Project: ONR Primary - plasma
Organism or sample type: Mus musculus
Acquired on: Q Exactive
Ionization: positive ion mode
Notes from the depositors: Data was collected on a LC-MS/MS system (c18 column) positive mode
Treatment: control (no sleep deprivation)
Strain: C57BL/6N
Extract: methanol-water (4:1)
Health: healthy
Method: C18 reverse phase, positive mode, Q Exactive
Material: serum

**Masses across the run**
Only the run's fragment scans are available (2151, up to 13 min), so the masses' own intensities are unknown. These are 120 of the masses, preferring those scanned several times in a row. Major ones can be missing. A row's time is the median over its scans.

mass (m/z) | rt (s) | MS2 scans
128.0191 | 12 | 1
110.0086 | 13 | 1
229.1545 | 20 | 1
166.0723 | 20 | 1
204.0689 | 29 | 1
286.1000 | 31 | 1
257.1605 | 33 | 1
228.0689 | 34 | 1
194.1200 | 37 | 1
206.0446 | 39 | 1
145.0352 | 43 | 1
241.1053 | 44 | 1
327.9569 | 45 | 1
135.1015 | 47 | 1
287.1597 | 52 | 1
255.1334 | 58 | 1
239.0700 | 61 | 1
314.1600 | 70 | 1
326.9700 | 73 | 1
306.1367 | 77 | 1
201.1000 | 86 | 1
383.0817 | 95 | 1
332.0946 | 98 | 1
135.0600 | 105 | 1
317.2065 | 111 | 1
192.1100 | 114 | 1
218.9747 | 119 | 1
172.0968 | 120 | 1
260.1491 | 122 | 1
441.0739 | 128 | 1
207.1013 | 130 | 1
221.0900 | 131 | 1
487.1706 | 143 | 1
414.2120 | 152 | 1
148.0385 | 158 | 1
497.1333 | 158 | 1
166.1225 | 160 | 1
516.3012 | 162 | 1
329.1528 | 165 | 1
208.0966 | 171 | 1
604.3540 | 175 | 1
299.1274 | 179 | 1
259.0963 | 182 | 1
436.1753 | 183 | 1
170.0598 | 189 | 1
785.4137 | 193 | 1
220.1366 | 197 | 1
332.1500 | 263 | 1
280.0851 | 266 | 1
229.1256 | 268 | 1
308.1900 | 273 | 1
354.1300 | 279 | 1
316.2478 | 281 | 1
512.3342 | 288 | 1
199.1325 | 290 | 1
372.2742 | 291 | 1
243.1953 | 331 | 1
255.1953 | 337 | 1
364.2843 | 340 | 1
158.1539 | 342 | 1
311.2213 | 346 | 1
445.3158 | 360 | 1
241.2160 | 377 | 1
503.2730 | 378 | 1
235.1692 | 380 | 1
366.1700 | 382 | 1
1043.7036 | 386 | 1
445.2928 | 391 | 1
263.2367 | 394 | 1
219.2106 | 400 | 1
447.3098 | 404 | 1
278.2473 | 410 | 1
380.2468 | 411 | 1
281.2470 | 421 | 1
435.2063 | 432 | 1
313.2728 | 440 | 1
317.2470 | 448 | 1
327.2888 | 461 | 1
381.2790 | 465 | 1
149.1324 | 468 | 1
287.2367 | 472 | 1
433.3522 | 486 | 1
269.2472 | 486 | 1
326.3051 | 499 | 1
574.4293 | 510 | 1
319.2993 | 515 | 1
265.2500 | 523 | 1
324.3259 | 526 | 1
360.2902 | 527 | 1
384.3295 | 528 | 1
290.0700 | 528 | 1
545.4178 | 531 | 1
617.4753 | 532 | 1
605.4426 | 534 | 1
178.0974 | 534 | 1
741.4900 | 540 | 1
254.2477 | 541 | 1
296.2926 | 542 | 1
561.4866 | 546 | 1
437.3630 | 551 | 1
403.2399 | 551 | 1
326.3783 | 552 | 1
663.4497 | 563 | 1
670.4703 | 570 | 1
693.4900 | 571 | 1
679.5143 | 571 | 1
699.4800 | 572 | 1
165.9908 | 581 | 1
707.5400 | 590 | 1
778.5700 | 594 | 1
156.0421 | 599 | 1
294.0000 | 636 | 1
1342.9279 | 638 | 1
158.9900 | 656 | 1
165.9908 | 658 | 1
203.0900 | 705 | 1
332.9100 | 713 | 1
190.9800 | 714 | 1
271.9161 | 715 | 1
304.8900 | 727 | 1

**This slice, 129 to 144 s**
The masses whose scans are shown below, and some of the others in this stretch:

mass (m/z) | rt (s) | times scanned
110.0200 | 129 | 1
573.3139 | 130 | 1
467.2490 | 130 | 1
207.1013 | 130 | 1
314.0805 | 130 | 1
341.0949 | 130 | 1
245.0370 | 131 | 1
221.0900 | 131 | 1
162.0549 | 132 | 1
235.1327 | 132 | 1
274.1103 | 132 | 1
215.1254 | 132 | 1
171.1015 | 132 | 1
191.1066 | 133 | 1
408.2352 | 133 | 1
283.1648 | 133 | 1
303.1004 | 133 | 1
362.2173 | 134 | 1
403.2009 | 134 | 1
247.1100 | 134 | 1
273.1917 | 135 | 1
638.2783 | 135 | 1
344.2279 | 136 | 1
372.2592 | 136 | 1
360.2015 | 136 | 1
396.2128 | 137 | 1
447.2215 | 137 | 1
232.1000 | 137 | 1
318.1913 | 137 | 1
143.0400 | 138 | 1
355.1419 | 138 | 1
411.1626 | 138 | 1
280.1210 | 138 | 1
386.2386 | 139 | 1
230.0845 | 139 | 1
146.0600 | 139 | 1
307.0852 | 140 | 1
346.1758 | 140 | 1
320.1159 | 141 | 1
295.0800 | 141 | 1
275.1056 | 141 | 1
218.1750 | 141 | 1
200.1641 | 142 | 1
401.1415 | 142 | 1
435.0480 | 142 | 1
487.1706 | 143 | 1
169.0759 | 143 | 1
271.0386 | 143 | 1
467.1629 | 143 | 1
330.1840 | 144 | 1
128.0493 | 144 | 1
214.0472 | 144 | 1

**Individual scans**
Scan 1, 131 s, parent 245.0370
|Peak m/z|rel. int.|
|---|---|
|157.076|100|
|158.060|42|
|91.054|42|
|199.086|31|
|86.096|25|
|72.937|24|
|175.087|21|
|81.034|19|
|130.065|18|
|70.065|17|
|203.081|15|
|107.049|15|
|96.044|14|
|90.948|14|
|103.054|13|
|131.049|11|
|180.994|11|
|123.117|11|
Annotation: Low-mass fragments fit 157.076 C10H9N2+, 130.065 C9H8N+, 107.049 C7H7O+, 103.054 C8H7+, 91.054 C7H7+, 81.034 C5H5O+. Often a marker: 130.065 (indole methylene), 91.054 (benzyl or tropylium); isomers are possible. Ranked ion formulas (unconfirmed): C12H9N2O2S+ 0.09. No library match.

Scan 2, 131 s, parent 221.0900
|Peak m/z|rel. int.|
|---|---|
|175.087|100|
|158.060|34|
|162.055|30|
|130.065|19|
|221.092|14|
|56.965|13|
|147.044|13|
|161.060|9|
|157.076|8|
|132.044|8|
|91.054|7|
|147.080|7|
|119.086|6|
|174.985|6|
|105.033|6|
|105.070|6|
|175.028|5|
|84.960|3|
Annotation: Low-mass fragments fit 91.054 C7H7+. No formula scored well. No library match.

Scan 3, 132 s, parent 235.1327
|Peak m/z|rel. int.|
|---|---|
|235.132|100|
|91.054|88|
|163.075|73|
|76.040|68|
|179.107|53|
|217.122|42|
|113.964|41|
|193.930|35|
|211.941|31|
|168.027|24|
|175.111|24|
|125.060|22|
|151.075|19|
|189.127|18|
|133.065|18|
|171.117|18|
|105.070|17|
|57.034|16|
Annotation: C14H19O3+; most likely C14H18O3 as [M+H]+. No structure assigned. Estimated probability 0.91.
Fragment ions: 235.132: C14H19O3+ (precursor) | 217.122: C14H17O2+ (loss of H2O) | 189.127: C13H17O+ (loss of CH2O2) | 179.107: C11H15O2+ (loss of C3H4O) | 175.111: C12H15O+ (loss of C2H4O2) | 171.117: C13H15+ (loss of CH2O2 + H2O) | 163.075: C10H11O2+ (loss of C4H8O) | 151.075: C9H11O2+ (loss of C5H8O) | 133.065: C9H9O+ | 125.060: C7H9O2+ | 105.070: C8H9+ | 91.054: C7H7+ | 57.034: C3H5O+

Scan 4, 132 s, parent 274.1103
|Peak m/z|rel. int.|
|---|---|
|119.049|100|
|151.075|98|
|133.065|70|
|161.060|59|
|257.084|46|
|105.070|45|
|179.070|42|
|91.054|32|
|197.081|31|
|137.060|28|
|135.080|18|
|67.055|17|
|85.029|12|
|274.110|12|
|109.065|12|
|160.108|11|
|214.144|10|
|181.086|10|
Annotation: Tentative composition C12H20NO4S+. Estimated probability 0.81.
Fragment ions: 274.110: C12H20NO4S+ (precursor) | 257.084: C12H17O4S+ (loss of NH3) | 214.144: C11H20NO3+ (loss of COS) | 197.081: C10H13O4+ (loss of C2H7NS) | 181.086: C10H13O3+ (loss of C2H7NOS) | 179.070: C10H11O3+ | 161.060: C10H9O2+ | 151.075: C9H11O2+ | 137.060: C8H9O2+ | 135.080: C9H11O+ | 133.065: C9H9O+ | 119.049: C8H7O+ | 109.065: C7H9O+ | 105.070: C8H9+ | 91.054: C7H7+ | 85.029: C4H5O2+ | 67.055: C5H7+

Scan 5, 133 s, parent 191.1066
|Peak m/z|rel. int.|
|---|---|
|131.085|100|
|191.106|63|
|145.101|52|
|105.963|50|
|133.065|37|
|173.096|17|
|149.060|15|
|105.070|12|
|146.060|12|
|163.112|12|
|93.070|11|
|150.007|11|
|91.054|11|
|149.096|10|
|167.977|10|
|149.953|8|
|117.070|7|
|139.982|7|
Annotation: Tentative composition C12H15O2+. Estimated probability 0.70.
Fragment ions: 191.106: C12H15O2+ (precursor) | 173.096: C12H13O+ (loss of H2O) | 163.112: C11H15O+ (loss of CO) | 149.096: C10H13O+ (loss of C2H2O) | 149.060: C9H9O2+ (loss of C3H6) | 145.101: C11H13+ (loss of CH2O2) | 133.065: C9H9O+ (loss of C3H6O) | 131.085: C10H11+ (loss of C2H4O2) | 117.070: C9H9+ (loss of C3H6O2) | 105.070: C8H9+ (loss of C4H6O2) | 93.070: C7H9+ (loss of C5H6O2) | 91.054: C7H7+

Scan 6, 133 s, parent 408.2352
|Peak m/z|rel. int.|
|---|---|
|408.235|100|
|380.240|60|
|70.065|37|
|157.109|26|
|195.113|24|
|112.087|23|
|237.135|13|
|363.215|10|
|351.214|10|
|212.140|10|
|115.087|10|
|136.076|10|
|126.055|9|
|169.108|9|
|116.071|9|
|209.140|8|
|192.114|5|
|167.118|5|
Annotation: C18H30N7O4+; most likely C18H29N7O4 as [M+H]+. No structure assigned. Estimated probability 0.96. Class: Carboxylic acids and derivatives.
Chance of each structure for C18H29N7O4 [M+H]+: N=C(N)NCCCC1NC(=O)C2CCCN2C(=O)C2CCCN2C(=O)CNC1=O (in silico) (14%) | N=C(N)NCCCC1NC(=O)CNC(=O)C2CCCN2C(=O)C2CCCN2C1=O (in silico) (5%) | not listed (81%)
Fragment ions: 408.235: C18H30N7O4+ (precursor) | 380.240: C17H30N7O3+ (loss of CO) | 363.215: C17H27N6O3+ (loss of CH3NO) | 351.214: C16H27N6O3+ (loss of C2H3NO) | 237.135: C11H17N4O2+ | 212.140: C10H18N3O2+ | 209.140: C10H17N4O+ | 195.113: C10H15N2O2+ | 192.114: C10H14N3O+ | 169.108: C7H13N4O+ | 167.118: C9H15N2O+ | 157.109: C6H13N4O+ | 136.076: C8H10NO+ | 126.055: C6H8NO2+ | 116.071: C5H10NO2+ | 115.087: C5H11N2O+ | 112.087: C5H10N3+ | 70.065: C4H8N+

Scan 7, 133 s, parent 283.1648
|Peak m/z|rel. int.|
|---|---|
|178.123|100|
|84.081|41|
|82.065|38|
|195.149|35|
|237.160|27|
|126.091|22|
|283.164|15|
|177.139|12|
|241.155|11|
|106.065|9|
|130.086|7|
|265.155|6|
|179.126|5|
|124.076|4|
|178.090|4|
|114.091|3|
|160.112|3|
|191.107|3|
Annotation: The ion is C14H23N2O4+. Estimated probability 0.98. Class: Carboxylic acids and derivatives.
Chance of each structure for C14H22N2O4 [M+H]+: C#CCCCC(=O)NCCCCC(NC(C)=O)C(=O)O (in silico) (7%) | CC(=O)NC(CCCCN1CCC=C(C=O)C1)C(=O)O (4%) | not listed (89%)
Fragment ions: 283.164: C14H23N2O4+ (precursor) | 265.155: C14H21N2O3+ (loss of H2O) | 241.155: C12H21N2O3+ (loss of C2H2O) | 237.160: C13H21N2O2+ (loss of CH2O2) | 195.149: C11H19N2O+ (loss of C3H4O3) | 178.123: C11H16NO+ | 177.139: C11H17N2+ | 130.086: C6H12NO2+ | 126.091: C7H12NO+ | 124.076: C7H10NO+ | 106.065: C7H8N+ | 84.081: C5H10N+ | 82.065: C5H8N+

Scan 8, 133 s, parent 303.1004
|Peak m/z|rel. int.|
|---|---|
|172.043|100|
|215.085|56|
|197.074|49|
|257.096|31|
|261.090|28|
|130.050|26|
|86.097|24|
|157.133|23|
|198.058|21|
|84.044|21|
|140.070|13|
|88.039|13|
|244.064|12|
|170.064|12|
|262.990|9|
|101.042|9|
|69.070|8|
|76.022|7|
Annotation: C12H19N2O5S+; most likely C12H18N2O5S as [M+H]+. No structure assigned. Estimated probability 0.84. Class: Carboxylic acids and derivatives.
Fragment ions: 261.090: C10H17N2O4S+ (loss of C2H2O) | 257.096: C11H17N2O3S+ (loss of CH2O2) | 244.064: C10H14NO4S+ (loss of C2H5NO) | 215.085: C9H15N2O2S+ (loss of C3H4O3) | 198.058: C9H12NO2S+ | 197.074: C9H13N2OS+ | 172.043: C7H10NO2S+ | 170.064: C8H12NOS+ | 157.133: C8H17N2O+ | 140.070: C7H10NO2+ | 130.050: C5H8NO3+ | 101.042: C5H9S+ | 88.039: C3H6NO2+ | 86.097: C5H12N+ | 84.044: C4H6NO+ | 76.022: C2H6NS+ | 69.070: C5H9+

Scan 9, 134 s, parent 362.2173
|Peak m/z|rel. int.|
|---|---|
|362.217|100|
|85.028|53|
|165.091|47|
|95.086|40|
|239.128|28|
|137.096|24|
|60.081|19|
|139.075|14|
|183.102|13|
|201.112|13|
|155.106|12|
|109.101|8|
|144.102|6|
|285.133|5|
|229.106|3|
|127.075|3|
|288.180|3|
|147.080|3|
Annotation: Lipid CAR 10:1;O3 (C17H31NO7, [M+H]+); chains and positions are not fixed. Estimated probability 0.98.
Fragment ions: 362.217: C17H32NO7+ (precursor) | 288.180: C14H26NO5+ (loss of C3H6O2) | 285.133: C14H21O6+ | 229.106: C11H17O5+ | 201.112: C10H17O4+ | 183.102: C10H15O3+ | 165.091: C10H13O2+ | 155.106: C9H15O2+ | 147.080: C10H11O+ | 144.102: C7H14NO2+ | 139.075: C8H11O2+ | 137.096: C9H13O+ | 127.075: C7H11O2+ | 109.101: C8H13+ | 95.086: C7H11+ | 85.028: C4H5O2+ | 60.081: C3H10N+

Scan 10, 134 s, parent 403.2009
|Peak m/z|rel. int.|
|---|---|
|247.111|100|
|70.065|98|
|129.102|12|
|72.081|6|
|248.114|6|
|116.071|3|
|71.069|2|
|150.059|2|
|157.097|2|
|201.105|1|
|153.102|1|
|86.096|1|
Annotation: C17H31N4O5S+; most likely C17H30N4O5S as [M+H]+. No structure assigned. Estimated probability 0.99. Class: Polypeptides.
Chance of each structure for C17H30N4O5S [M+H]+: CSCCC(NC(=O)C1CCCN1C(=O)C(NC(=O)CN)C(C)C)C(=O)O (in silico) (22%) | not listed (78%)
Fragment ions: 247.111: C10H19N2O3S+ | 129.102: C6H13N2O+ | 72.081: C4H10N+ | 70.065: C4H8N+

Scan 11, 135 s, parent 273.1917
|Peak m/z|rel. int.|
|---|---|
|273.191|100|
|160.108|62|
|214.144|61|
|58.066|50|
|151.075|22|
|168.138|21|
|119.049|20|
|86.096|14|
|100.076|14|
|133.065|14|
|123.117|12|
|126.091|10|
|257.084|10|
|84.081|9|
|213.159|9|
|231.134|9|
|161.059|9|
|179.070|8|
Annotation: C12H25N4O3+; most likely C12H24N4O3 as [M+H]+. No structure assigned. Estimated probability 0.89. Class: Carboxylic acids and derivatives. This scan alone may not settle the call.
Chance of each structure for C12H24N4O3 [M+H]+: CCC(C)C(NC(=O)CCCCNC(=N)N)C(=O)O (in silico) (15%) | CC(C)CC(NC(=O)CCCCNC(=N)N)C(=O)O (in silico) (4%) | not listed (81%)
Fragment ions: 273.191: C12H25N4O3+ (precursor) | 214.144: C11H20NO3+ (loss of CH5N3) | 213.159: C11H21N2O2+ (loss of CH4N2O) | 168.138: C10H18NO+ | 160.108: C6H14N3O2+ | 151.075: C9H11O2+ | 133.065: C9H9O+ | 126.091: C7H12NO+ | 123.117: C9H15+ | 119.049: C8H7O+ | 100.076: C5H10NO+ | 86.096: C5H12N+ | 84.081: C5H10N+ | 58.066: C3H8N+

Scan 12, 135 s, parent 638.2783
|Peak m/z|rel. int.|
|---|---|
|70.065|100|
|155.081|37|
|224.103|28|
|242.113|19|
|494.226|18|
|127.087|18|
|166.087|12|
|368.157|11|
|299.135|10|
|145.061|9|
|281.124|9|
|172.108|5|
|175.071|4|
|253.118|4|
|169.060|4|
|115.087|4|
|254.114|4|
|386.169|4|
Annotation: C27H40N7O11+; most likely C27H39N7O11 as [M+H]+. No structure assigned. Estimated probability 0.90. Class: Polypeptides.
Fragment ions: 368.157: C15H22N5O6+ | 299.135: C12H19N4O5+ | 253.118: C12H17N2O4+ | 242.113: C10H16N3O4+ | 224.103: C10H14N3O3+ | 175.071: C6H11N2O4+ | 172.108: C7H14N3O2+ | 169.060: C7H9N2O3+ | 166.087: C9H12NO2+ | 155.081: C7H11N2O2+ | 145.061: C5H9N2O3+ | 127.087: C6H11N2O+ | 115.087: C5H11N2O+ | 70.065: C4H8N+

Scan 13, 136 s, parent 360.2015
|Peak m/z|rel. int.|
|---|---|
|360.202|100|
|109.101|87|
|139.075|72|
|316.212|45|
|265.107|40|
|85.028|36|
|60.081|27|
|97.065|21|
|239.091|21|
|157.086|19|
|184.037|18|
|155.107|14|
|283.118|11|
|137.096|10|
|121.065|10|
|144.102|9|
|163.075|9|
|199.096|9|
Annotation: Tentatively the lipid CAR 10:2;O3 (C17H29NO7, [M+H]+). Estimated probability 0.58.
Fragment ions: 360.202: C17H30NO7+ (precursor) | 316.212: C16H30NO5+ (loss of CO2) | 283.118: C14H19O6+ | 265.107: C14H17O5+ | 199.096: C10H15O4+ | 184.037: C8H8O5+• | 163.075: C10H11O2+ | 157.086: C8H13O3+ | 155.107: C9H15O2+ | 144.102: C7H14NO2+ | 139.075: C8H11O2+ | 137.096: C9H13O+ | 121.065: C8H9O+ | 109.101: C8H13+ | 97.065: C6H9O+ | 85.028: C4H5O2+ | 60.081: C3H10N+

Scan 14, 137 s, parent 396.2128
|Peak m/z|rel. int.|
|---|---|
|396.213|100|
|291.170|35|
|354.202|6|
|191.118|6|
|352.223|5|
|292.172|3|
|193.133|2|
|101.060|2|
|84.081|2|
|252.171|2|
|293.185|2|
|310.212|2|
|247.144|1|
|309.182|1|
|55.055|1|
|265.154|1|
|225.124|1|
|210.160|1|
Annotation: C19H30N3O6+; most likely C19H29N3O6 as [M+H]+. No structure assigned. Estimated probability 0.75.
Fragment ions: 396.213: C19H30N3O6+ (precursor) | 354.202: C17H28N3O5+ (loss of C2H2O) | 352.223: C18H30N3O4+ (loss of CO2) | 310.212: C16H28N3O3+ (loss of C3H2O3) | 309.182: C16H25N2O4+ (loss of C3H5NO2) | 293.185: C16H25N2O3+ | 291.170: C16H23N2O3+ | 265.154: C14H21N2O3+ | 252.171: C13H22N3O2+ | 247.144: C14H19N2O2+ | 193.133: C11H17N2O+ | 191.118: C11H15N2O+ | 101.060: C5H9O2+ | 84.081: C5H10N+ | 55.055: C4H7+

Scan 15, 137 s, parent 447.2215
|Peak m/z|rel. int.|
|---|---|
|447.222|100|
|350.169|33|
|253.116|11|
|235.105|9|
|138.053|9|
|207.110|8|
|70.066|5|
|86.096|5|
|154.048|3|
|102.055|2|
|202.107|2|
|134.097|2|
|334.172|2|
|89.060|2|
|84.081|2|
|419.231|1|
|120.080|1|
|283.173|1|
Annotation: C20H32N4NaO6+; most likely C20H32N4O6 as [M+Na]+. No structure assigned. Estimated probability 0.94. Class: Polypeptides.
Fragment ions: 447.222: C20H32N4NaO6+ (precursor) | 350.169: C15H25N3NaO5+ (loss of C5H7NO) | 283.173: C11H24N4NaO3+ | 253.116: C10H18N2NaO4+ | 235.105: C10H16N2NaO3+ | 207.110: C9H16N2NaO2+ | 202.107: C9H16NO4+ | 154.048: C5H9NNaO3+ | 138.053: C5H9NNaO2+ | 134.097: C9H12N+ | 120.080: C8H10N+ | 102.055: C4H8NO2+ | 89.060: C4H9O2+ | 86.096: C5H12N+ | 84.081: C5H10N+ | 70.066: C4H8N+

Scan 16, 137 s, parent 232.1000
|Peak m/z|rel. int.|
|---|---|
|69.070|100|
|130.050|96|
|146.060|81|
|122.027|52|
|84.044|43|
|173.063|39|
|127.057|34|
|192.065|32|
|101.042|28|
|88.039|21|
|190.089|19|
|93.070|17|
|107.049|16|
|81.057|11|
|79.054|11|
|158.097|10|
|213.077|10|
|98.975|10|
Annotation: C10H18NO3S+; most likely C10H17NO3S as [M+H]+. No structure assigned. Estimated probability 0.72.
Fragment ions: 190.089: C8H16NO2S+ (loss of C2H2O) | 173.063: C8H13O2S+ (loss of C2H5NO) | 146.060: C9H8NO+ | 130.050: C5H8NO3+ | 127.057: C7H11S+ | 122.027: C3H8NO2S+ | 107.049: C7H7O+ | 101.042: C5H9S+ | 93.070: C7H9+ | 88.039: C3H6NO2+ | 84.044: C4H6NO+ | 79.054: C6H7+ | 69.070: C5H9+

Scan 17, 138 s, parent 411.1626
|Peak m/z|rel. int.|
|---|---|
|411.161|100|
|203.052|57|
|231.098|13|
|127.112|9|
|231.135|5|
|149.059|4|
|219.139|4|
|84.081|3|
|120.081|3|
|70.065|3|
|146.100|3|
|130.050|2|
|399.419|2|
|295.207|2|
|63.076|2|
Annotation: C18H28NaO9+; most likely C18H28O9 as [M+Na]+. No structure assigned. Estimated probability 0.94.
Chance of each structure for C18H28O9 [M+Na]+: beta-Glucopyranosyl-11-hydroxyjasmonic acid, CC(C=CCC1C(=O)CCC1CC(=O)O)OC1OC(CO)C(O)C(O)C1O (10%) | CC=CC(CC1C(=O)CCC1CC(=O)O)OC1OC(CO)C(O)C(O)C1O (8%) | not listed (82%)
Fragment ions: 411.161: C18H28NaO9+ (precursor) | 231.135: C13H20NaO2+ | 231.098: C12H16NaO3+ | 219.139: C14H19O2+ | 203.052: C6H12NaO6+ | 149.059: C9H9O2+ | 127.112: C8H15O+

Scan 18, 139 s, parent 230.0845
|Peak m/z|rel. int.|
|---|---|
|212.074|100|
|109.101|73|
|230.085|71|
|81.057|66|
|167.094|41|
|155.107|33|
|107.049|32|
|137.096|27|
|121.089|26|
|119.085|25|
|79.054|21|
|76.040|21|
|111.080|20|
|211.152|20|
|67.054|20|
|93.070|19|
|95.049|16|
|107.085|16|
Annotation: C10H16NO3S+; most likely C10H15NO3S as [M+H]+. No structure assigned. Estimated probability 0.73.
Fragment ions: 230.085: C10H16NO3S+ (precursor) | 212.074: C10H14NO2S+ (loss of H2O) | 167.094: C9H13NO2+• | 155.107: C9H15O2+ (loss of CHNOS) | 137.096: C9H13O+ (loss of CH3NO2S) | 121.089: C8H11N+• | 119.085: C9H11+ | 111.080: C7H11O+ | 109.101: C8H13+ | 107.085: C8H11+ | 107.049: C7H7O+ | 95.049: C6H7O+ | 93.070: C7H9+ | 79.054: C6H7+ | 76.040: C2H6NO2+ | 67.054: C5H7+

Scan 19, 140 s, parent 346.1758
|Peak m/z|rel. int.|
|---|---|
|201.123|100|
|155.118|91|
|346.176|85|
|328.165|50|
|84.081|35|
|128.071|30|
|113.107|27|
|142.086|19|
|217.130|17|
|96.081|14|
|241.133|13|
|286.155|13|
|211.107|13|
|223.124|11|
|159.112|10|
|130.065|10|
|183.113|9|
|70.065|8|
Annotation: Tentative composition C18H24N3O4+. Estimated probability 0.70.
Chance of each structure for C18H23N3O4 [M+H]+: CC(=O)NC(CCCCNCC(=O)c1c[nH]c2ccccc12)C(=O)O (in silico) (16%) | not listed (84%)
Fragment ions: 346.176: C18H24N3O4+ (precursor) | 328.165: C18H22N3O3+ (loss of H2O) | 286.155: C16H20N3O2+ (loss of C2H4O2) | 241.133: C15H17N2O+ | 223.124: C15H15N2+ | 211.107: C10H15N2O3+ | 201.123: C9H17N2O3+ | 183.113: C9H15N2O2+ | 159.112: C7H15N2O2+ | 155.118: C8H15N2O+ | 142.086: C7H12NO2+ | 130.065: C9H8N+ | 128.071: C6H10NO2+ | 113.107: C6H13N2+ | 96.081: C6H10N+ | 84.081: C5H10N+ | 70.065: C4H8N+

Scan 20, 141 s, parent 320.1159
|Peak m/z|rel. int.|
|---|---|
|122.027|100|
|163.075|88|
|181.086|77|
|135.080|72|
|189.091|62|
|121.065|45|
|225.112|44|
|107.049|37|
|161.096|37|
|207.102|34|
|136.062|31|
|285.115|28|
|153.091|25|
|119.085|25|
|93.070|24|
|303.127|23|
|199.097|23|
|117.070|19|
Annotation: Tentative composition C13H22NO6S+. Estimated probability 0.66.
Fragment ions: 225.112: C12H17O4+ (loss of CH5NO2S) | 207.102: C12H15O3+ | 199.097: C10H15O4+ | 189.091: C12H13O2+ | 181.086: C10H13O3+ | 163.075: C10H11O2+ | 161.096: C11H13O+ | 153.091: C9H13O2+ | 135.080: C9H11O+ | 122.027: C3H8NO2S+ | 121.065: C8H9O+ | 119.085: C9H11+ | 117.070: C9H9+ | 107.049: C7H7O+ | 93.070: C7H9+

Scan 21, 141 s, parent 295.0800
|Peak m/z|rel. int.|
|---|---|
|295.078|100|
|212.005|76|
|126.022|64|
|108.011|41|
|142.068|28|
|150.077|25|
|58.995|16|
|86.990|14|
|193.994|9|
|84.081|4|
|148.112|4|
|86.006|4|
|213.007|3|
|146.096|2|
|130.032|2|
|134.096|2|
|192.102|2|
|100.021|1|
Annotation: Low-mass fragments fit 150.077 C6H8N5+, 84.081 C5H10N+. No formula scored well. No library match.

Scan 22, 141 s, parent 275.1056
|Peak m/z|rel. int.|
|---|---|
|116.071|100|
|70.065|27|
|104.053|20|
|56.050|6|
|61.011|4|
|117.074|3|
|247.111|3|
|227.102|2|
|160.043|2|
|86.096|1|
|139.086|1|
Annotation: C11H19N2O4S+; most likely C11H18N2O4S as [M+H]+. No structure assigned. Estimated probability 1.00. Class: Carboxylic acids and derivatives.
Chance of each structure for C11H18N2O4S [M+H]+: CSCCC(NC=O)C(=O)N1CCCC1C(=O)O (in silico) (23%) | not listed (77%)
Fragment ions: 116.071: C5H10NO2+ | 104.053: C4H10NS+ | 70.065: C4H8N+ | 56.050: C3H6N+

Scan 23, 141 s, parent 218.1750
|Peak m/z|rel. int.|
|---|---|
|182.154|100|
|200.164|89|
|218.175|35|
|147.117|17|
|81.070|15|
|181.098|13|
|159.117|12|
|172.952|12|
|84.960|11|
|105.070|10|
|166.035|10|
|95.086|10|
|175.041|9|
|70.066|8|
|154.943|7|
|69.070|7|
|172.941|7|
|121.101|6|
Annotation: The ion is C11H24NO3+. Estimated probability 0.97.
Chance of each structure for C11H23NO3 [M+H]+: 11-amino-10-hydroxyundecanoic acid, NCC(O)CCCCCCCCC(=O)O (14%) | not listed (86%)
Fragment ions: 218.175: C11H24NO3+ (precursor) | 200.164: C11H22NO2+ (loss of H2O) | 182.154: C11H20NO+ (loss of 2 H2O) | 147.117: C11H15+ | 121.101: C9H13+ | 105.070: C8H9+ | 95.086: C7H11+ | 81.070: C6H9+ | 70.066: C4H8N+ | 69.070: C5H9+

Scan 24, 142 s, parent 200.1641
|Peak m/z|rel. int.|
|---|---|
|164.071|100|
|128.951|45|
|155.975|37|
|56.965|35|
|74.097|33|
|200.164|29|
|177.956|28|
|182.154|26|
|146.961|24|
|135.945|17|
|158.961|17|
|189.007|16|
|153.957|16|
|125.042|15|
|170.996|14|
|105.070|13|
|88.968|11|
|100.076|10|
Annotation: The ion is C11H22NO2+. Another ion of the same compound would help confirm this. Much of the strong signal is not assigned to this ion.

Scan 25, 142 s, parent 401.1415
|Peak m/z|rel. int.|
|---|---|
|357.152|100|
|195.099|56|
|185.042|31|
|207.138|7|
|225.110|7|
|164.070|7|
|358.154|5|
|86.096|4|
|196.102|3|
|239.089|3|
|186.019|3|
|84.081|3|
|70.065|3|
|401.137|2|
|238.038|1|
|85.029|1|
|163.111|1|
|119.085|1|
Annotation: Neutral losses: CO2 to 357.152. No formula scored well. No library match.

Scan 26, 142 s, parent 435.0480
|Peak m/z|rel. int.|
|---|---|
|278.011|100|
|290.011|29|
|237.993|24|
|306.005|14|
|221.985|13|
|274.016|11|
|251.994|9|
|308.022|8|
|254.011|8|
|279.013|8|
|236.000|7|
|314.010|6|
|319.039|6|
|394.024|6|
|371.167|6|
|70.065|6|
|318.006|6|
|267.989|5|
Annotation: Neutral losses: C5H7NO3 to 306.005. Low-mass fragments fit 70.065 C4H8N+. No formula scored well. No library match.

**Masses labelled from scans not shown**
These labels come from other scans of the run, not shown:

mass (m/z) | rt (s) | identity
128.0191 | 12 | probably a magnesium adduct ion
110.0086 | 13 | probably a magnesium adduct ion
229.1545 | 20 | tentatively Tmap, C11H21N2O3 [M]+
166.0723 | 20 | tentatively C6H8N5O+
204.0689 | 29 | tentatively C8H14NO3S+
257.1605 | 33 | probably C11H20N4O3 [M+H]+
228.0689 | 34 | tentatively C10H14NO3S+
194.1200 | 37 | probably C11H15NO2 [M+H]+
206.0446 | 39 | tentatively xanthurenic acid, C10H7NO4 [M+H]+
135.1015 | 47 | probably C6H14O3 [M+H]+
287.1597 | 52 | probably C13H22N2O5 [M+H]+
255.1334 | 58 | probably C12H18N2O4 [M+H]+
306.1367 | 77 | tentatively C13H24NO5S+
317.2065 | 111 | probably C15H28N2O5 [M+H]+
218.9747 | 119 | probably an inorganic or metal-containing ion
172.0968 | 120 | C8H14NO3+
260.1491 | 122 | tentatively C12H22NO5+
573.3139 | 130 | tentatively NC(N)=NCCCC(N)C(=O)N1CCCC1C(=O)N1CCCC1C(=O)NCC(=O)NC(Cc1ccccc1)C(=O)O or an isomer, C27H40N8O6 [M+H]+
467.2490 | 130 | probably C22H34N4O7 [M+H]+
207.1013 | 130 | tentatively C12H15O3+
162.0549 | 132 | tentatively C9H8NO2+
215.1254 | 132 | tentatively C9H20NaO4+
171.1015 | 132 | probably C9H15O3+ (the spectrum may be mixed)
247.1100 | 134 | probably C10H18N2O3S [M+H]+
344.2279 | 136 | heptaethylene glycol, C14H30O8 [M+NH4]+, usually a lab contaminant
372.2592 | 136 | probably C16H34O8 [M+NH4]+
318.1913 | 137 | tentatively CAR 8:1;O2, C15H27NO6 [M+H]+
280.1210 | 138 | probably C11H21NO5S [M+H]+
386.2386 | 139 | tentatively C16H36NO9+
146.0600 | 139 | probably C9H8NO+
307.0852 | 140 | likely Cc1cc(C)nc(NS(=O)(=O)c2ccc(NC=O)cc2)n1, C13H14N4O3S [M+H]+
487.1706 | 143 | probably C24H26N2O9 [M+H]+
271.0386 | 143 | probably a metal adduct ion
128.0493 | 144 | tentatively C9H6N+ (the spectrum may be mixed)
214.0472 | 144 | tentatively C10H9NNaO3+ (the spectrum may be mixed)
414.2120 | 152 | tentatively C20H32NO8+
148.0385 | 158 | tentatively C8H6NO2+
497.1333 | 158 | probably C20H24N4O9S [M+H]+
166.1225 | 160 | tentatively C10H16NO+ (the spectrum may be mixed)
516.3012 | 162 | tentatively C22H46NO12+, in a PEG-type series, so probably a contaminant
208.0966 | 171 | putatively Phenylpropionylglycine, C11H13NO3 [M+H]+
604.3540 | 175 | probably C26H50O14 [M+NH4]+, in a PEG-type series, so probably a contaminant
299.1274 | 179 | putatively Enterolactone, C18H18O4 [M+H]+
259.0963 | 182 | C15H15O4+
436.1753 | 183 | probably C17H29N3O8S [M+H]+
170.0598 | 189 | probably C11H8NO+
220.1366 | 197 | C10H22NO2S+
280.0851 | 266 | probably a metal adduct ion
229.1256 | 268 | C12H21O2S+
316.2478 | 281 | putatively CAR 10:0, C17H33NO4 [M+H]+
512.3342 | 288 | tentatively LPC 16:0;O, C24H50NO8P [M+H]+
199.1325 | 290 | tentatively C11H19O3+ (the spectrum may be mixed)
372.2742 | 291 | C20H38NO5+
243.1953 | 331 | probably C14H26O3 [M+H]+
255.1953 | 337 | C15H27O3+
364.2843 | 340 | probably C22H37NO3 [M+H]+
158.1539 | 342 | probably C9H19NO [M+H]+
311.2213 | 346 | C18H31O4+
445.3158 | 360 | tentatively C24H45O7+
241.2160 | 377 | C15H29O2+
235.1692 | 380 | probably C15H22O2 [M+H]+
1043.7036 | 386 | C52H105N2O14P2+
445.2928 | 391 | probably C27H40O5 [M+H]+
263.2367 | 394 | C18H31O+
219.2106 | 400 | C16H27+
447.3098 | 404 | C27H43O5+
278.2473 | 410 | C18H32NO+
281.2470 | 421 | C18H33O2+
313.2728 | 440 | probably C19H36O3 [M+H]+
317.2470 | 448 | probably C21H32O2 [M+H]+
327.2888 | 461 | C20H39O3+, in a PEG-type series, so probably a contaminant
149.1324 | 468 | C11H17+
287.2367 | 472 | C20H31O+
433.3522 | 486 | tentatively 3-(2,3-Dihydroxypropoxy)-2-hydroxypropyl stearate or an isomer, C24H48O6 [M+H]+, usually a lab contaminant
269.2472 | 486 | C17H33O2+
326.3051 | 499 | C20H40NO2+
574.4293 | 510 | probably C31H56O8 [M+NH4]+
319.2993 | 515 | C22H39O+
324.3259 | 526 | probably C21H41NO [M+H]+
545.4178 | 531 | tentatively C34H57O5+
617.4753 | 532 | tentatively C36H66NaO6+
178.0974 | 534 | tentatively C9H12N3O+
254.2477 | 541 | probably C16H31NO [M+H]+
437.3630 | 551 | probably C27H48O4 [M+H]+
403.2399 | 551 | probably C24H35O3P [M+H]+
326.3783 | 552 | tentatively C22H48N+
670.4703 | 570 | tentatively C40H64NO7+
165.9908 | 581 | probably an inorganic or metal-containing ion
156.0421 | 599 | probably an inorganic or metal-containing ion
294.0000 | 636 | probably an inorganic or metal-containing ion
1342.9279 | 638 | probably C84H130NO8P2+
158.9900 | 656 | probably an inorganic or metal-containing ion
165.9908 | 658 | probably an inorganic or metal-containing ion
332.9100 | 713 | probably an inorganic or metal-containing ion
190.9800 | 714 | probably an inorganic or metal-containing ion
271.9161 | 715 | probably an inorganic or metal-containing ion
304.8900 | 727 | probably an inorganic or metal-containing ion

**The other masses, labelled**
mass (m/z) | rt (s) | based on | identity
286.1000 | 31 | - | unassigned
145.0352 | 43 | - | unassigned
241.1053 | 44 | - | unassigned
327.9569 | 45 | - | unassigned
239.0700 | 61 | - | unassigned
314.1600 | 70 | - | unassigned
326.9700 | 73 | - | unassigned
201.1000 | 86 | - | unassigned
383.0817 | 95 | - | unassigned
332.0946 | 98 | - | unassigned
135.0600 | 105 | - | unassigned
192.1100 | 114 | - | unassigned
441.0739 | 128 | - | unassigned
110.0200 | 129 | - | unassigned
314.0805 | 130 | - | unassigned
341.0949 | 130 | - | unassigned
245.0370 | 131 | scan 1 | unassigned
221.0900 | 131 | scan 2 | unassigned
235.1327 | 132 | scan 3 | probably C14H18O3 [M+H]+
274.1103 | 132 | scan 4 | tentatively C12H20NO4S+
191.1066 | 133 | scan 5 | tentatively C12H15O2+
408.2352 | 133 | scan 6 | probably C18H29N7O4 [M+H]+
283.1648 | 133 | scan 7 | C14H23N2O4+
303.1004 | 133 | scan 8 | probably C12H18N2O5S [M+H]+
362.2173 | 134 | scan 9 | CAR 10:1;O3, C17H31NO7 [M+H]+
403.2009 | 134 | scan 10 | probably C17H30N4O5S [M+H]+
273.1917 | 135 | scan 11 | probably C12H24N4O3 [M+H]+
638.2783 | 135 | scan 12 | probably C27H39N7O11 [M+H]+
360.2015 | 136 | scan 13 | tentatively CAR 10:2;O3, C17H29NO7 [M+H]+
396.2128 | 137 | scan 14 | probably C19H29N3O6 [M+H]+
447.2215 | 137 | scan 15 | probably C20H32N4O6 [M+Na]+
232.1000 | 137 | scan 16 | probably C10H17NO3S [M+H]+
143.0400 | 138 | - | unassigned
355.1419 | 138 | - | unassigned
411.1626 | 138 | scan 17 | probably C18H28O9 [M+Na]+
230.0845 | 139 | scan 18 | probably C10H15NO3S [M+H]+
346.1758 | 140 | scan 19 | tentatively C18H24N3O4+
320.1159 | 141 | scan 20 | tentatively C13H22NO6S+
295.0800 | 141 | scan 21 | unassigned
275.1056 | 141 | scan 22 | probably C11H18N2O4S [M+H]+
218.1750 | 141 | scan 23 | C11H24NO3+
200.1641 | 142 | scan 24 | probably C11H22NO2+ (the spectrum may be mixed)
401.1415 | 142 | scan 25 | unassigned
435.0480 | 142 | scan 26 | unassigned
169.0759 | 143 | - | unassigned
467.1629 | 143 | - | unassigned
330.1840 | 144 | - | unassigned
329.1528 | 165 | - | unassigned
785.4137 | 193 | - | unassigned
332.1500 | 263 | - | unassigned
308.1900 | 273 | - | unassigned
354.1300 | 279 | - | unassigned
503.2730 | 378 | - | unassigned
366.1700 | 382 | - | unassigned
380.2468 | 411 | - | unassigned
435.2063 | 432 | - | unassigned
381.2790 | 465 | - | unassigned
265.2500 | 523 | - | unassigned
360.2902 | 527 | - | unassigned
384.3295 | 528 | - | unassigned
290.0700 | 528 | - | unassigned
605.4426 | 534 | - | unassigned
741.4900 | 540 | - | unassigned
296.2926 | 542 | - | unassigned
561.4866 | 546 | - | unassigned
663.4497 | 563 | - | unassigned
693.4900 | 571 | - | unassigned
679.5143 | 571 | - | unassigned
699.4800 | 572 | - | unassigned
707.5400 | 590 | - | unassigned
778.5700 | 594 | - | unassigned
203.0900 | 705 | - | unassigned